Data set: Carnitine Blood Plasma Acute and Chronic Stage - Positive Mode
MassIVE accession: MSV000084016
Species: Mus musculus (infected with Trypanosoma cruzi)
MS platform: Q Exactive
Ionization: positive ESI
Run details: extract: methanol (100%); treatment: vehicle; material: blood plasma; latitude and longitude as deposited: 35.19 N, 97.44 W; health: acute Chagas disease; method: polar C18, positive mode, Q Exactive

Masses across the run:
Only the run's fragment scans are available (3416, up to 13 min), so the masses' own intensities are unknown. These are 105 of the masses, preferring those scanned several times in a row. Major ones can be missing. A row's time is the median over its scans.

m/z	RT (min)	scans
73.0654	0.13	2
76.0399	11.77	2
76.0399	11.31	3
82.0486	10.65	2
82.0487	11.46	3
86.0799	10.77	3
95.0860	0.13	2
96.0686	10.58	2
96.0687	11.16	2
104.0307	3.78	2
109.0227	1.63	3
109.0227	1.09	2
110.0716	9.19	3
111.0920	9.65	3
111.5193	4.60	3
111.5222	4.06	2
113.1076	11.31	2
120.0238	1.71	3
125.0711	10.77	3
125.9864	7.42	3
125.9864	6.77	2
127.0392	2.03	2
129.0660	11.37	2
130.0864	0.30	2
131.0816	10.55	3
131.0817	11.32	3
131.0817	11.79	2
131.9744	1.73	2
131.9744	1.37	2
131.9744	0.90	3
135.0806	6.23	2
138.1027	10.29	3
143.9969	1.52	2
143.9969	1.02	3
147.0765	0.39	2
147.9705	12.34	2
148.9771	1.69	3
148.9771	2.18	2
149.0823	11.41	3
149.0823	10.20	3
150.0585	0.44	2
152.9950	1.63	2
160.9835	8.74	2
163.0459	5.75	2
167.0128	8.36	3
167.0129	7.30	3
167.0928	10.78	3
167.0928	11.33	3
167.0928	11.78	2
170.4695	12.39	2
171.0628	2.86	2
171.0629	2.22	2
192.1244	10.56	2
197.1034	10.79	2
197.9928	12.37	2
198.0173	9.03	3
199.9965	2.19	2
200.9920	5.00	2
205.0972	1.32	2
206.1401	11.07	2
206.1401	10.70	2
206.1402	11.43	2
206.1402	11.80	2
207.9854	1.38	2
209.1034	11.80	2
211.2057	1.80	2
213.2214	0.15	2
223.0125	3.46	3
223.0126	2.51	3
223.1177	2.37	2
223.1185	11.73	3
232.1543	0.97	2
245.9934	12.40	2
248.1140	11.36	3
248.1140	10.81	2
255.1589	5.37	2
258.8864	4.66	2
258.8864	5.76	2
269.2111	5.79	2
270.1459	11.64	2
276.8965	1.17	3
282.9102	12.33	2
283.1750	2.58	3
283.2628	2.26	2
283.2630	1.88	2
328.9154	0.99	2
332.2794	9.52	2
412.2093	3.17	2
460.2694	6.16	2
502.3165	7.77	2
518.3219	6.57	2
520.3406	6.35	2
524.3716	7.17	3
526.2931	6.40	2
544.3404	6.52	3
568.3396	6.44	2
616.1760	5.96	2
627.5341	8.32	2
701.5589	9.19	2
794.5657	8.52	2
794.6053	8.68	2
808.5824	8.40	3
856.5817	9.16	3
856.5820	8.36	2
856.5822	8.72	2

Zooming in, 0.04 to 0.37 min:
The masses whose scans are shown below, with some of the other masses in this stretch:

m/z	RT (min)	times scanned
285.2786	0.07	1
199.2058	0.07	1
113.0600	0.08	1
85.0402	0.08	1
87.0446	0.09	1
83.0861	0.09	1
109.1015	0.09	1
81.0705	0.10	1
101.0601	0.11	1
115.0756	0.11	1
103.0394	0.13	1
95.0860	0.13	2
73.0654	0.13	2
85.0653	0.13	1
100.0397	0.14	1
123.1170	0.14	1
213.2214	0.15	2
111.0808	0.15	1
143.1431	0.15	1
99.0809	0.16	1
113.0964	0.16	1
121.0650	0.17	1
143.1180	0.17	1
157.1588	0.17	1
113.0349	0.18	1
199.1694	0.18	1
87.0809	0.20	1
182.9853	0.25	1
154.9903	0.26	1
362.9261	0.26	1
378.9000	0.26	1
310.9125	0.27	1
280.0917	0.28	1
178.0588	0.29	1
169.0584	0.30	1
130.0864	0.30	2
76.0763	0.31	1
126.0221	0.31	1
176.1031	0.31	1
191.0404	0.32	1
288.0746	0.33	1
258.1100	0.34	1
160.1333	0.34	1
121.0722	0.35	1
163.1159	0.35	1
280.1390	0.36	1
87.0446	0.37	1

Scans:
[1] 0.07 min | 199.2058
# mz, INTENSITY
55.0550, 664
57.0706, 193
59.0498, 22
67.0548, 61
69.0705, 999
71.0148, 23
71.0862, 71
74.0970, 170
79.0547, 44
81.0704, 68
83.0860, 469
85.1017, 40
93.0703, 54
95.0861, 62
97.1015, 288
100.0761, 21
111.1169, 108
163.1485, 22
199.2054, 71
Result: Ion C13H27O+, likely [M+H]+ of C13H26O; structure open.
Assigned peaks: 199.2054 = precursor; 111.1169 = C8H15+ (C5H12O lost); 97.1015 = C7H13+ (C6H14O lost); 95.0861 = C7H11+; 83.0860 = C6H11+ (C7H16O lost); 81.0704 = C6H9+; 71.0862 = C5H11+ (C8H16O lost); 69.0705 = C5H9+ (C8H18O lost); 67.0548 = C5H7+; 57.0706 = C4H9+ (C9H18O lost); 55.0550 = C4H7+ (C9H20O lost)

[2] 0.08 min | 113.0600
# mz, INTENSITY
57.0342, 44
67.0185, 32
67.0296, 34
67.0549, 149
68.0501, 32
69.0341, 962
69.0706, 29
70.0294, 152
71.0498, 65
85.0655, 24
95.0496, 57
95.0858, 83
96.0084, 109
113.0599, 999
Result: The ion is C6H9O2+.
Assigned peaks: 113.0599 = precursor; 95.0496 = C6H7O+ (H2O lost); 71.0498 = C4H7O+ (C2H2O lost); 69.0341 = C4H5O+ (C2H4O lost); 67.0549 = C5H7+ (CH2O2 lost); 57.0342 = C3H5O+ (C3H4O lost)

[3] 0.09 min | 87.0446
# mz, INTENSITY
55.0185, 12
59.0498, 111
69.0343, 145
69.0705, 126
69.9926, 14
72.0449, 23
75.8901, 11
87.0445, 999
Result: Ion C4H7O2+, likely [M+H]+ of C4H6O2; structure open.
Candidates for C4H6O2 [M+H]+, with the chance of each: gamma-Butyrolactone, O=C1CCCO1: 12%; Cyclopropane carboxylic acid, O=C(O)C1CC1: 3%; CC(=O)C(C)=O: 3%; other: 82%
Assigned peaks: 87.0445 = precursor; 69.0343 = C4H5O+ (H2O lost); 59.0498 = C3H7O+ (CO lost); 55.0185 = C3H3O+ (CH4O lost)

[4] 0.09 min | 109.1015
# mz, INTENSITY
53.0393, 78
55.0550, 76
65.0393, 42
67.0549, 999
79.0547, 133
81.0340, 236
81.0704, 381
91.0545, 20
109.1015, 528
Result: The ion is C8H13+.
Assigned peaks: 109.1015 = precursor; 81.0704 = C6H9+ (C2H4 lost); 79.0547 = C6H7+ (C2H6 lost); 67.0549 = C5H7+ (C3H6 lost); 65.0393 = C5H5+ (C3H8 lost); 55.0550 = C4H7+ (C4H6 lost); 53.0393 = C4H5+ (C4H8 lost)

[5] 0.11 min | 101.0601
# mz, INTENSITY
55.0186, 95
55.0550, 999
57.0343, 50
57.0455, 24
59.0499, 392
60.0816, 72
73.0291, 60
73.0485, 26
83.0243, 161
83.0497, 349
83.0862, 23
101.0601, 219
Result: Ion C5H9O2+, likely [M+H]+ of C5H8O2; structure open. Class: Lactones.
Candidates for C5H8O2 [M+H]+, with the chance of each: 5-valerolactone, O=C1CCCCO1: 48%; pent-2-enoic acid, CCC=CC(=O)O: 9%; 4-ethyloxetan-2-one, CCC1CC(=O)O1: 5%; other: 38%
Assigned peaks: 101.0601 = precursor; 83.0497 = C5H7O+ (H2O lost); 73.0291 = C3H5O2+ (C2H4 lost); 59.0499 = C3H7O+ (C2H2O lost); 57.0343 = C3H5O+ (C2H4O lost); 55.0550 = C4H7+ (CH2O2 lost); 55.0186 = C3H3O+ (C2H6O lost)

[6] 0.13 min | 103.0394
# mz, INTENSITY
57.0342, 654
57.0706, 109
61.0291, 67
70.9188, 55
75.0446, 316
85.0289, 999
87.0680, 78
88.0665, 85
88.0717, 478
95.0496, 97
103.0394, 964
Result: Ion C4H7O3+, likely [M+H]+ of C4H6O3; structure open.
Candidates for C4H6O3 [M+H]+, with the chance of each: 2-Oxobutyric acid, CCC(=O)C(=O)O: 12%; 3-hydroxy-2-methoxyprop-2-enal, COC(C=O)=CO: 10%; Methyl pyruvate, COC(=O)C(C)=O: 5%; Acetoacetic acid, CC(=O)CC(=O)O: 4%; other: 69%
Assigned peaks: 103.0394 = precursor; 85.0289 = C4H5O2+ (H2O lost); 75.0446 = C3H7O2+ (CO lost); 61.0291 = C2H5O2+ (C2H2O lost); 57.0342 = C3H5O+ (CH2O2 lost)

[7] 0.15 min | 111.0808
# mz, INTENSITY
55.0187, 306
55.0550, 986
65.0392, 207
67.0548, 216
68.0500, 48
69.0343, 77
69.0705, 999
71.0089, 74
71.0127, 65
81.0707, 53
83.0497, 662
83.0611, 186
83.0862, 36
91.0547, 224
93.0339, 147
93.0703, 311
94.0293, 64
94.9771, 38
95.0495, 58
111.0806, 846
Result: The ion is C7H11O+. Possibly formed in the source.
Assigned peaks: 111.0806 = precursor; 95.0495 = C6H7O+ (CH4 lost); 93.0703 = C7H9+ (H2O lost); 83.0497 = C5H7O+ (C2H4 lost); 81.0707 = C6H9+ (CH2O lost); 69.0705 = C5H9+ (C2H2O lost); 69.0343 = C4H5O+ (C3H6 lost); 67.0548 = C5H7+ (C2H4O lost); 65.0392 = C5H5+ (C2H6O lost); 55.0550 = C4H7+ (C3H4O lost); 55.0187 = C3H3O+ (C4H8 lost)

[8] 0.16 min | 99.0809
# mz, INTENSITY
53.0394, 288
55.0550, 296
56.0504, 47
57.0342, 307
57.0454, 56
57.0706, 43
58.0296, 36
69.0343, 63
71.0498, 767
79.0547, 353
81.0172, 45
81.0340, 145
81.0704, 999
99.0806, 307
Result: Ion C6H11O+, likely [M+H]+ of C6H10O; structure open. Class: Organooxygen compounds.
Candidates for C6H10O [M+H]+, with the chance of each: hexenal, CCCC=CC=O: 32%; Cyclohexanone, O=C1CCCCC1: 13%; 4-hexen-3-one, CC=CC(=O)CC: 4%; other: 51%
Assigned peaks: 99.0806 = precursor; 81.0704 = C6H9+ (H2O lost); 71.0498 = C4H7O+ (C2H4 lost); 69.0343 = C4H5O+ (C2H6 lost); 57.0706 = C4H9+ (C2H2O lost); 57.0342 = C3H5O+ (C3H6 lost); 55.0550 = C4H7+ (C2H4O lost); 53.0394 = C4H5+ (C2H6O lost)

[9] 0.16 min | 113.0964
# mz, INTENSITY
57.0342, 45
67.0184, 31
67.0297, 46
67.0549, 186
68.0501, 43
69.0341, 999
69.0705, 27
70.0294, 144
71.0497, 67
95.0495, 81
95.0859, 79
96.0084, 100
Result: Ion C7H13O+, likely [M+H]+ of C7H12O; structure open.
Candidates for C7H12O [M+H]+, with the chance of each: 4-Heptenal, CCC=CCCC=O: 26%; 1,6-Heptadien-4-ol, C=CCC(O)CC=C: 4%; other: 70%
Assigned peaks: 95.0859 = C7H11+ (H2O lost); 71.0497 = C4H7O+ (C3H6 lost); 69.0341 = C4H5O+ (C3H8 lost); 67.0549 = C5H7+ (C2H6O lost); 57.0342 = C3H5O+ (C4H8 lost)

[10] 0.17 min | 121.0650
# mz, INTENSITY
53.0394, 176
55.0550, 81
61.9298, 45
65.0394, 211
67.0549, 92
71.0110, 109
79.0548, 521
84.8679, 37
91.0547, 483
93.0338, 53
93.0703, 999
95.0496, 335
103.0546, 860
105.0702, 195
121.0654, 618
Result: The ion is C8H9O+. Class: Benzene and substituted derivatives.
Assigned peaks: 121.0654 = precursor; 103.0546 = C8H7+ (H2O lost); 95.0496 = C6H7O+ (C2H2 lost); 93.0703 = C7H9+ (CO lost); 93.0338 = C6H5O+ (C2H4 lost); 91.0547 = C7H7+ (CH2O lost); 79.0548 = C6H7+ (C2H2O lost); 67.0549 = C5H7+ (C3H2O lost); 65.0394 = C5H5+ (C3H4O lost); 55.0550 = C4H7+ (C4H2O lost); 53.0394 = C4H5+ (C4H4O lost)

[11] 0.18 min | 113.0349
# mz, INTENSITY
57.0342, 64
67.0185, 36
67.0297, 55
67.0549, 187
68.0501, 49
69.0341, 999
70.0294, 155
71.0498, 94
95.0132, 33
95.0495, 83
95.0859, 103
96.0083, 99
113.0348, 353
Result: [M+H]+ of C4H4N2O2; best candidate, uncertain: Uracil, O=c1cc[nH]c(=O)[nH]1.

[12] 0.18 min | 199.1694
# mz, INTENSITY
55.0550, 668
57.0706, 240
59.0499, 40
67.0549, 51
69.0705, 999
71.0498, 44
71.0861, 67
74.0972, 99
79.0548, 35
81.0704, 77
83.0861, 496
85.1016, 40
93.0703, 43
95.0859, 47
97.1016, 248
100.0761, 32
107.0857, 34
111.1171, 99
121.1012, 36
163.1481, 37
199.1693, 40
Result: The ion is C12H23O2+.
Assigned peaks: 199.1693 = precursor; 111.1171 = C8H15+ (C4H8O2 lost); 97.1016 = C7H13+ (C5H10O2 lost); 95.0859 = C7H11+ (C5H12O2 lost); 93.0703 = C7H9+; 83.0861 = C6H11+ (C6H12O2 lost); 81.0704 = C6H9+ (C6H14O2 lost); 71.0861 = C5H11+ (C7H12O2 lost); 71.0498 = C4H7O+ (C8H16O lost); 69.0705 = C5H9+ (C7H14O2 lost); 67.0549 = C5H7+ (C7H16O2 lost); 59.0499 = C3H7O+ (C9H16O lost); 57.0706 = C4H9+ (C8H14O2 lost); 55.0550 = C4H7+ (C8H16O2 lost)

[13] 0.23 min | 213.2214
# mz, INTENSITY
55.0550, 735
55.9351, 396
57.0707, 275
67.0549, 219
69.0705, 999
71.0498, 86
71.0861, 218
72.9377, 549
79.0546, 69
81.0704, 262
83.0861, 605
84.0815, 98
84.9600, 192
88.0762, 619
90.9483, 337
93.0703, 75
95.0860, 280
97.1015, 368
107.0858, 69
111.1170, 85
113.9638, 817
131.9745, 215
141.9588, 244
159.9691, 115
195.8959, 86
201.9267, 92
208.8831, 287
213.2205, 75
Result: Ion C14H29O+, likely [M+H]+ of C14H28O; structure open.
Assigned peaks: 213.2205 = precursor; 111.1170 = C8H15+ (C6H14O lost); 97.1015 = C7H13+ (C7H16O lost); 95.0860 = C7H11+; 83.0861 = C6H11+ (C8H18O lost); 81.0704 = C6H9+; 71.0861 = C5H11+ (C9H18O lost); 71.0498 = C4H7O+ (C10H22 lost); 69.0705 = C5H9+ (C9H20O lost); 67.0549 = C5H7+; 57.0707 = C4H9+ (C10H20O lost); 55.0550 = C4H7+ (C10H22O lost)

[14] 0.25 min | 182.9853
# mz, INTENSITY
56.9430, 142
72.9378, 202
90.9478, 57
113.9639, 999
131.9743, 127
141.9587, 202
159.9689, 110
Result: Likely inorganic or metal-containing ion.

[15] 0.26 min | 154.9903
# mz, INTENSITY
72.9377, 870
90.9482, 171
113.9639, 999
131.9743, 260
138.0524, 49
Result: Likely inorganic or metal-containing ion.

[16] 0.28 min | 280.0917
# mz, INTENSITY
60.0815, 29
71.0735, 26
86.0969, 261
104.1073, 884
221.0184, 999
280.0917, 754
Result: Level 2: Glycero-3-phosphocholine | C8H20NO6P | [M+Na]+ | [N+](C)(C)(C)CCOP(=O)([O-])OCC(O)CO. Belongs to Lipids and lipid-like molecules > Glycerophospholipids.
Assigned peaks: 280.0917 = precursor; 221.0184 = C5H11NaO6P+ (C3H9N lost); 104.1073 = C5H14NO+ choline; 86.0969 = C5H12N+ (C3H8NaO6P lost); 60.0815 = C3H10N+ protonated trimethylamine

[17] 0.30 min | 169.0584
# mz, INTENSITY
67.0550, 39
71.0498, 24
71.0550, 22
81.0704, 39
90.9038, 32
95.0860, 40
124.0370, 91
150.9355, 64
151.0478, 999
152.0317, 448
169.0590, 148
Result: Glutamine, NC(=O)CCC(N)C(=O)O; C5H10N2O3, [M+Na]+. No standard was run. Class: Carboxylic acids and derivatives.
Candidates for C5H10N2O3 [M+Na]+, with the chance of each: Glutamine, NC(=O)CCC(N)C(=O)O: 93%; other: 7%
Assigned peaks: 169.0590 = precursor; 152.0317 = C5H7NNaO3+ (NH3 lost); 151.0478 = C5H8N2NaO2+ (H2O lost); 124.0370 = C4H7NNaO2+ (CH3NO lost)

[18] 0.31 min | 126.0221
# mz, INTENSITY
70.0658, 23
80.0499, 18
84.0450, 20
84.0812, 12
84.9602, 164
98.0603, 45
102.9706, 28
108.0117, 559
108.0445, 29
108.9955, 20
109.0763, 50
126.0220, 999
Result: Taurine, NCCS(=O)(=O)O; C2H7NO3S, [M+H]+. No standard was run. Class: Organic sulfonic acids and derivatives.
Candidates for C2H7NO3S [M+H]+, with the chance of each: Taurine, NCCS(=O)(=O)O: 97%; other: 3%
Assigned peaks: 126.0220 = precursor; 108.0117 = C2H6NO2S+ (H2O lost)

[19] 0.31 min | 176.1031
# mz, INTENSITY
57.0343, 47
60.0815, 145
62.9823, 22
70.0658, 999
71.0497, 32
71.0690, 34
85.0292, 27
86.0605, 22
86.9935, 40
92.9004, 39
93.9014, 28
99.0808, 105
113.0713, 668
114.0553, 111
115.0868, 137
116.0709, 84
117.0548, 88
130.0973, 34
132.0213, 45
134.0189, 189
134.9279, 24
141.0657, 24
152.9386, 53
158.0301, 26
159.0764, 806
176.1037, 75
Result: Tentative: Citrulline (C6H13N3O3, [M+H]+), NC(=O)NCCCC(N)C(=O)O, or a close isomer. Belongs to Organic acids and derivatives / Carboxylic acids and derivatives.
Assigned peaks: 176.1037 = precursor; 159.0764 = C6H11N2O3+ (NH3 lost); 116.0709 = C5H10NO2+ (CH4N2O lost); 115.0868 = C5H11N2O+ (CH3NO2 lost); 114.0553 = C5H8NO2+ (CH6N2O lost); 113.0713 = C5H9N2O+ (CH5NO2 lost); 70.0658 = C4H8N+ (C2H6N2O3 lost)

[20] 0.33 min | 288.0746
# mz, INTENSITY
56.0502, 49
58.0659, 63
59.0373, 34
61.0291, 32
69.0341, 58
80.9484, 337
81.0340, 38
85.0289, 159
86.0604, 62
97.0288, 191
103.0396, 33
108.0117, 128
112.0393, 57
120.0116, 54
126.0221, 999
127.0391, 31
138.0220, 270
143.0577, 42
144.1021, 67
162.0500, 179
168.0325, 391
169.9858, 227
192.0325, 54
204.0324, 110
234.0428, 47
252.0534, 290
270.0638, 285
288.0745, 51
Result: Ion C8H18NO8S+, likely [M+H]+ of C8H17NO8S; structure open.
Candidates for C8H17NO8S [M+H]+, with the chance of each: O=CC(NCCS(=O)(=O)O)C(O)C(O)C(O)CO (in silico): 17%; O=C(CNCCS(=O)(=O)O)C(O)C(O)C(O)CO: 4%; other: 79%
Assigned peaks: 288.0745 = precursor; 270.0638 = C8H16NO7S+ (H2O lost); 252.0534 = C8H14NO6S+ (2 H2O lost); 234.0428 = C8H12NO5S+ (3 H2O lost); 204.0324 = C7H10NO4S+; 192.0325 = C6H10NO4S+; 168.0325 = C4H10NO4S+ (C4H8O4 lost); 144.1021 = C7H14NO2+ (CH4O6S lost); 138.0220 = C3H8NO3S+ (C5H10O5 lost); 126.0221 = C2H8NO3S+ (C6H10O5 lost); 120.0116 = C3H6NO2S+ (C5H12O6 lost); 112.0393 = C5H6NO2+; 108.0117 = C2H6NO2S+ (C6H12O6 lost); 97.0288 = C5H5O2+; 86.0604 = C4H8NO+; 85.0289 = C4H5O2+; 69.0341 = C4H5O+; 58.0659 = C3H8N+; 56.0502 = C3H6N+

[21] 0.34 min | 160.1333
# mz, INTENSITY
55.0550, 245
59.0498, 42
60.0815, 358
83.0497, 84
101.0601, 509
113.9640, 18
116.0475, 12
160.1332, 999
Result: The ion is C8H18NO2+.
Assigned peaks: 160.1332 = precursor; 101.0601 = C5H9O2+ (C3H9N lost); 83.0497 = C5H7O+; 60.0815 = C3H10N+ (C5H8O2 lost); 59.0498 = C3H7O+ (C5H11NO lost); 55.0550 = C4H7+ (C4H11NO2 lost)

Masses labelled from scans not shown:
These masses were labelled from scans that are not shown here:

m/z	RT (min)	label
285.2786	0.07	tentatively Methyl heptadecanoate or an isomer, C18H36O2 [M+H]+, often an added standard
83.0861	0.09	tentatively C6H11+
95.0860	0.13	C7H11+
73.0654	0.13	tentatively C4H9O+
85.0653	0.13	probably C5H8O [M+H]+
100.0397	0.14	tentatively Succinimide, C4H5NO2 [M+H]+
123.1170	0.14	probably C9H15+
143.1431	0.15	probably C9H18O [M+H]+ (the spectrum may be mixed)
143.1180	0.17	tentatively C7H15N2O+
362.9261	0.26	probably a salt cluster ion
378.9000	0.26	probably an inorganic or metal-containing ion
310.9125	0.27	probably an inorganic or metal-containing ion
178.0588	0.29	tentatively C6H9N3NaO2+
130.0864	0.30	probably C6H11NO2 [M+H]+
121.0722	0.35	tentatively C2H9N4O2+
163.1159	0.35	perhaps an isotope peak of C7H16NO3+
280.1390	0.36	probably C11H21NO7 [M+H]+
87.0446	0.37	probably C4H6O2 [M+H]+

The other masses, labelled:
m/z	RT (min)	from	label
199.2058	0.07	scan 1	probably C13H26O [M+H]+
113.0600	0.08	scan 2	C6H9O2+
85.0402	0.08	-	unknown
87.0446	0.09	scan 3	probably C4H6O2 [M+H]+
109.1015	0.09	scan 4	C8H13+
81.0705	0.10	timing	probably [M+H-H2O]+ of the molecule that gives 99.0809 (C6H10O)
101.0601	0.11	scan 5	probably C5H8O2 [M+H]+
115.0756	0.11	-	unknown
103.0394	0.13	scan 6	probably C4H6O3 [M+H]+
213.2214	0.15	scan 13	probably C14H28O [M+H]+
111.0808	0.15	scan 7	C7H11O+
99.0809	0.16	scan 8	probably C6H10O [M+H]+
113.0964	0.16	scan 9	probably C7H12O [M+H]+
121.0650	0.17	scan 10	C8H9O+
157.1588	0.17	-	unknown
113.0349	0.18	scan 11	tentatively Uracil, C4H4N2O2 [M+H]+
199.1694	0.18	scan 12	C12H23O2+
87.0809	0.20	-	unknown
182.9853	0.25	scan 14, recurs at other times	probably an inorganic or metal-containing ion (perhaps background, or a peak's tail)
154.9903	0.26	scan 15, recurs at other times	probably an inorganic or metal-containing ion (perhaps background, or a peak's tail)
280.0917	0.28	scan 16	putatively Glycero-3-phosphocholine, C8H20NO6P [M+Na]+
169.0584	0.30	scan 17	Glutamine, C5H10N2O3 [M+Na]+
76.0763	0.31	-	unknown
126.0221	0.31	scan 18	Taurine, C2H7NO3S [M+H]+
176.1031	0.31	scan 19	tentatively Citrulline or an isomer, C6H13N3O3 [M+H]+
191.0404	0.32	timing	probably [M+2Na-H]+ of the molecule that gives 169.0584 (Glutamine)
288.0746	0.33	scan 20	probably C8H17NO8S [M+H]+
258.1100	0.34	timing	probably [M+H]+ of the molecule that gives 280.0917 (putatively Glycero-3-phosphocholine)
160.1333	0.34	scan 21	C8H18NO2+

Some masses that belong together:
- At 0.16 min, 2 masses probably come from one molecule, C6H10O: 99.0809 [M+H]+ and 81.0705 [M+H-H2O]+.
- At 0.28 min, 2 masses probably come from one molecule, putatively Glycero-3-phosphocholine (C8H20NO6P): 280.0917 [M+Na]+ and 258.1100 [M+H]+.
- At 0.30 min, 2 masses probably come from one molecule, Glutamine (C5H10N2O3): 169.0584 [M+Na]+ and 191.0404 [M+2Na-H]+.